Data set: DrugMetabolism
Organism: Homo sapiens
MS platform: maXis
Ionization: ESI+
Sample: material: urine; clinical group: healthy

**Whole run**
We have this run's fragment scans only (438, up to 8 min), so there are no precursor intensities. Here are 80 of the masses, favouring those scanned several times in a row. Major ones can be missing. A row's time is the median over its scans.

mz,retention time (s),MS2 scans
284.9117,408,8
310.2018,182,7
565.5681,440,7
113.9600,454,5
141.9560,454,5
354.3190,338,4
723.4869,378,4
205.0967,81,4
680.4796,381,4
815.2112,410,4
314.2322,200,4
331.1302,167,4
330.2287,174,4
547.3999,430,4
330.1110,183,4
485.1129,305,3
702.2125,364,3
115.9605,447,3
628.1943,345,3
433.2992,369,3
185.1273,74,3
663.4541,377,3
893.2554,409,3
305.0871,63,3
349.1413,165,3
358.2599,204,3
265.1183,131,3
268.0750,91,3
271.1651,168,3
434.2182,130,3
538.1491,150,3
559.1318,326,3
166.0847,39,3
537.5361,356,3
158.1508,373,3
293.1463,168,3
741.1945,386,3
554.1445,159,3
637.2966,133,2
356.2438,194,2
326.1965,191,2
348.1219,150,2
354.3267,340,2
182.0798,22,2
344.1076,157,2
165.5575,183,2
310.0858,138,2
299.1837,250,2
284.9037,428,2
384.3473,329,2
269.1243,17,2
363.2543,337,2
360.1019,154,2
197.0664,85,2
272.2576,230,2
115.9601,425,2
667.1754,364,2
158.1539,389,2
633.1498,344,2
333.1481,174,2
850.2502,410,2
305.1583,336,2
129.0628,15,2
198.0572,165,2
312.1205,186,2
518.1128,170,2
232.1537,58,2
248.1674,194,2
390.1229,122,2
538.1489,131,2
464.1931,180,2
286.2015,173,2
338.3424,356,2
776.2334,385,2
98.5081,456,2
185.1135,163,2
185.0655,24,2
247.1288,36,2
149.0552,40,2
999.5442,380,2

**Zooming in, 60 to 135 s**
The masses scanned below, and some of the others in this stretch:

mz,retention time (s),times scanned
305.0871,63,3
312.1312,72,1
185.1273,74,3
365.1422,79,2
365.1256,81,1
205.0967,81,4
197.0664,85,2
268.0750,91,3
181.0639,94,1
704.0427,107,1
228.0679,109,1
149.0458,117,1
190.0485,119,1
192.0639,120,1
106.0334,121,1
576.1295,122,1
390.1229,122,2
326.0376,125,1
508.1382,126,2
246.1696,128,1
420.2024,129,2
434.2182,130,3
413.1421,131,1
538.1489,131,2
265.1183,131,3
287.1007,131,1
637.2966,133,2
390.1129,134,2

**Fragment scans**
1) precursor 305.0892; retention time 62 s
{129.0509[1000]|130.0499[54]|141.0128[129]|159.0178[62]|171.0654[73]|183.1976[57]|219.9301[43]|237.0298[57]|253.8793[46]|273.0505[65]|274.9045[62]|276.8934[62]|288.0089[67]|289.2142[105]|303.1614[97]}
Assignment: Ion formula probably C12H17O9+. This ion alone may not settle the call. Much of the strong signal is not assigned to this ion.

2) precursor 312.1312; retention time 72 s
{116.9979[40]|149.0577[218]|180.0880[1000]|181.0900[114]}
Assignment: Likely formula C12H17N5O5 ([M+H]+, ion C12H18N5O5+). Confidence 0.82. Likely class: Purine nucleosides. A better scan would help confirm this.
Candidates for C12H17N5O5 [M+H]+, with the chance of each: N2,N2-Dimethylguanosine, CN(C)c1nc2c(ncn2C2OC(CO)C(O)C2O)c(=O)[nH]1, p=0.27 | none of these, p=0.73
Peak assignments: 180.0880: C7H10N5O+

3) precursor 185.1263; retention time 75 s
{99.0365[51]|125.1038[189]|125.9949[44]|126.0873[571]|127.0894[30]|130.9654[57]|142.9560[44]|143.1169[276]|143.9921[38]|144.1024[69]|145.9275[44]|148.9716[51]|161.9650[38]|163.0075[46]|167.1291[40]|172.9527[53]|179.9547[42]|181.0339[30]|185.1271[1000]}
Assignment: Ion formula C9H17N2O2+; adduct and structure open. A better scan would help confirm this.

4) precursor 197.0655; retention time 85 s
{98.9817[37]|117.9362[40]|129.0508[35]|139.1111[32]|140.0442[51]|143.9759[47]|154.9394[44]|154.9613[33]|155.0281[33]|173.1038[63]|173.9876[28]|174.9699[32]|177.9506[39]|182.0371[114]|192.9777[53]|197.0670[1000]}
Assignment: Ion formula C7H9N4O3+; adduct and structure open. A better scan would help confirm this.

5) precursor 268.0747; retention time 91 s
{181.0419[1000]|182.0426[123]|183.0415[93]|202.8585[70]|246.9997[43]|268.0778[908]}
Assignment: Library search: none. Ranked ion formulas (unconfirmed): C11H14N3O3S+ 0.49.

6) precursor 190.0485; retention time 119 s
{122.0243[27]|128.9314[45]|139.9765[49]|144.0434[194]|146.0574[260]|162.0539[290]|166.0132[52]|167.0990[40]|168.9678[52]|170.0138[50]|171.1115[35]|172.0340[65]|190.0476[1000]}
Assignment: Likely formula C10H7NO3 ([M+H]+, ion C10H8NO3+).

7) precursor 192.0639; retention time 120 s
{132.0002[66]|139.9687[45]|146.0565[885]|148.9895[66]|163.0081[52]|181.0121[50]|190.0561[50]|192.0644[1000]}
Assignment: Ion formula C10H10NO3+; adduct and structure open. A better scan would help confirm this.

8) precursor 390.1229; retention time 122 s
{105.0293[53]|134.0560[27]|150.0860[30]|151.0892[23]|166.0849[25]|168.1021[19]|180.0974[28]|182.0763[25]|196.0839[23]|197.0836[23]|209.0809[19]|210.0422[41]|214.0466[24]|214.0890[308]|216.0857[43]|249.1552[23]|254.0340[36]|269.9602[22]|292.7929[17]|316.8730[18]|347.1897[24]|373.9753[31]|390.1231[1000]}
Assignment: Ion formula probably C16H24NO8S+. A better scan would help confirm this. Confidence 0.83.
Candidates for C16H24NO8S [M]+, with the chance of each: COc1cc(C=CC(=O)OCC[N+](C)(C)C)cc(OC)c1OS(=O)(=O)O (in silico), p=0.11 | none of these, p=0.89
Peak assignments: 166.0849: C9H12NO2+ | 168.1021: C9H14NO2+ | 197.0836: C7H17O4S+ | 209.0809: C11H13O4+ | 210.0422: C6H12NO5S+ | 214.0890: C10H16NO2S+ | 216.0857: C9H14NO5+ | 254.0340: C7H12NO7S+ | 390.1231: precursor

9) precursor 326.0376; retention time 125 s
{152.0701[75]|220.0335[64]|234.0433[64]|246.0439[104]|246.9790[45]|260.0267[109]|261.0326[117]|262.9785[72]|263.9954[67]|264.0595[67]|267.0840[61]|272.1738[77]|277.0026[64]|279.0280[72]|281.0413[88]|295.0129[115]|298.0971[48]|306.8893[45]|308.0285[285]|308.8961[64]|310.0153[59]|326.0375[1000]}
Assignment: Ion formula probably C11H12N5O3S2+. A better scan would help confirm this.

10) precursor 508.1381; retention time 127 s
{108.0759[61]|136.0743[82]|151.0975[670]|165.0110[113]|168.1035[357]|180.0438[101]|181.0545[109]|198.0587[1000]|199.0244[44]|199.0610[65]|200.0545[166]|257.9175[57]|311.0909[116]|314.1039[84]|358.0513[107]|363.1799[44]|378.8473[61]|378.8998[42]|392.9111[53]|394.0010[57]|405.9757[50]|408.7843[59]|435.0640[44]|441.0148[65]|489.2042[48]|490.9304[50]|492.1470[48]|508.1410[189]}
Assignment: Ion formula probably C22H26N3O9S+. Confidence 0.54.
Candidates for C22H25N3O9S [M+H]+, with the chance of each: COc1c(C)cnc(CS(=O)c2nc3ccc(OC4OC(C(=O)O)C(O)C(O)C4O)cc3[nH]2)c1C (in silico), p=0.14 | none of these, p=0.86
Peak assignments: 136.0743: C8H10NO+ | 151.0975: C6H15O4+ | 165.0110: C7H5N2OS+ | 200.0545: C8H10NO5+ | 508.1410: precursor

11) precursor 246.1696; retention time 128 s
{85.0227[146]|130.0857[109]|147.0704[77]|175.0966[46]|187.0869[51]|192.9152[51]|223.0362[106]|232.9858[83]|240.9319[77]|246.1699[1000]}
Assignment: Ion formula probably C12H24NO4+. A better scan would help confirm this.

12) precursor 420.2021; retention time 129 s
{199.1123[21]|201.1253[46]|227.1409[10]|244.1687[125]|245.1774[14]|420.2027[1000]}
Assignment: [M+H]+ of C22H29NO7; a weak lead is O=C(O)C1OC(Oc2ccc3c(c2)C24CCCCC2C(C3)NCC4)C(O)C(O)C1O or something close to it. Confidence 0.68.
Peak assignments: 199.1123: C14H15O+ | 201.1253: C14H17O+ | 227.1409: C16H19O+ | 244.1687: C16H22NO+ | 420.2027: precursor

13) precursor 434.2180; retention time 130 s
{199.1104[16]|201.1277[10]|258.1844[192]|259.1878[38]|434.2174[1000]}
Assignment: [M+H]+ of C23H31NO7; a weak lead is dextrorphan O-glucuronide, CN1CCC23CCCCC2C1Cc1ccc(OC2OC(C(=O)O)C(O)C(O)C2O)cc13 or something close to it. Confidence 0.68.
Peak assignments: 199.1104: C14H15O+ | 201.1277: C14H17O+ | 258.1844: C17H24NO+ | 434.2174: precursor

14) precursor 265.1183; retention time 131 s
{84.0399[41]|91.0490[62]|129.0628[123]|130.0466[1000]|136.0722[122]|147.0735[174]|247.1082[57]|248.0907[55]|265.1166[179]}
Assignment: Phenylacetylglutamine, NC(=O)CCC(NC(=O)Cc1ccccc1)C(=O)O; C13H16N2O4, [M+H]+. No standard was run. Much of the strong signal is not assigned to this ion.

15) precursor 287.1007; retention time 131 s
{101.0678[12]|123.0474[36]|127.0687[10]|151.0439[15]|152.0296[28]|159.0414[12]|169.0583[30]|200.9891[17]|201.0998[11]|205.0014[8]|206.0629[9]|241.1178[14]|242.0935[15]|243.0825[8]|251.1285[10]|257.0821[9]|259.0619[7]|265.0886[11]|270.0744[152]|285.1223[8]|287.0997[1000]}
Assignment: Elutes with scan 14, and together they fit one molecule, C13H16N2O4, as [M+H]+ there and [M+Na]+ here. Likely Phenylacetylglutamine, NC(=O)CCC(NC(=O)Cc1ccccc1)C(=O)O (C13H16N2O4, [M+Na]+). Confidence 0.89. Likely class: Carboxylic acids and derivatives. A better scan would help confirm this.
Candidates for C13H16N2O4 [M+Na]+, with the chance of each: Phenylacetylglutamine, NC(=O)CCC(NC(=O)Cc1ccccc1)C(=O)O, p=0.89 | none of these, p=0.11
Peak assignments: 152.0296: C5H7NNaO3+ | 159.0414: C8H8NaO2+ | 201.0998: C10H14N2NaO+ | 270.0744: C13H13NNaO4+ | 287.0997: precursor

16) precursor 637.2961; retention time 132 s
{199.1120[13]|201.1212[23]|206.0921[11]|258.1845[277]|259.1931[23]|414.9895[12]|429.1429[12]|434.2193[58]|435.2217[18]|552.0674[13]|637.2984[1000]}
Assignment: Likely formula C31H44N2O12 ([M+H]+, ion C31H45N2O12+). A better scan would help confirm this. Confidence 0.92.
Peak assignments: 199.1120: C14H15O+ | 201.1212: C9H17N2O3+ | 258.1845: C17H24NO+ | 637.2984: precursor

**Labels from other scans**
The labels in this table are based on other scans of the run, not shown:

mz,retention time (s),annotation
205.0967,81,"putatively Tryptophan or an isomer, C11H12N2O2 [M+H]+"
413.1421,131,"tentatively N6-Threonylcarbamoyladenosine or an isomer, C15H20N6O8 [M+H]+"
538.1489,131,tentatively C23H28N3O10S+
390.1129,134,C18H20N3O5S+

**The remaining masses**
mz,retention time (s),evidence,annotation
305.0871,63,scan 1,tentatively C12H17O9+ (the spectrum may be mixed)
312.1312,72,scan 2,probably C12H17N5O5 [M+H]+
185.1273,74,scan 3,probably C9H17N2O2+
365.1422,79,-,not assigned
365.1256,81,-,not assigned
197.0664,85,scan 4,probably C7H9N4O3+
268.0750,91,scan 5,not assigned
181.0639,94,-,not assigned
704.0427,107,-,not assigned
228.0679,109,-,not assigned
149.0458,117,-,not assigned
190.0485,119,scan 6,probably C10H7NO3 [M+H]+
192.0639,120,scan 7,probably C10H10NO3+
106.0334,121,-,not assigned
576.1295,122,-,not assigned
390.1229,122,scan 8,tentatively C16H24NO8S+
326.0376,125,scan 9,tentatively C11H12N5O3S2+
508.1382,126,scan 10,tentatively C22H26N3O9S+
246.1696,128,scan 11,tentatively C12H24NO4+
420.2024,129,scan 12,"tentatively O=C(O)C1OC(Oc2ccc3c(c2)C24CCCCC2C(C3)NCC4)C(O)C(O)C1O or an isomer, C22H29NO7 [M+H]+"
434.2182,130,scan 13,"tentatively dextrorphan O-glucuronide or an isomer, C23H31NO7 [M+H]+"
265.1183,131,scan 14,"likely Phenylacetylglutamine, C13H16N2O4 [M+H]+ (the spectrum may be mixed)"
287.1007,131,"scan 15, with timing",probably [M+Na]+ of the molecule that gives 265.1183 (likely Phenylacetylglutamine)
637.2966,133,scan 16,probably C31H44N2O12 [M+H]+

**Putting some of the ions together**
- At 131 s, 2 masses probably come from one molecule, likely Phenylacetylglutamine (C13H16N2O4): 265.1183 [M+H]+ and 287.1007 [M+Na]+.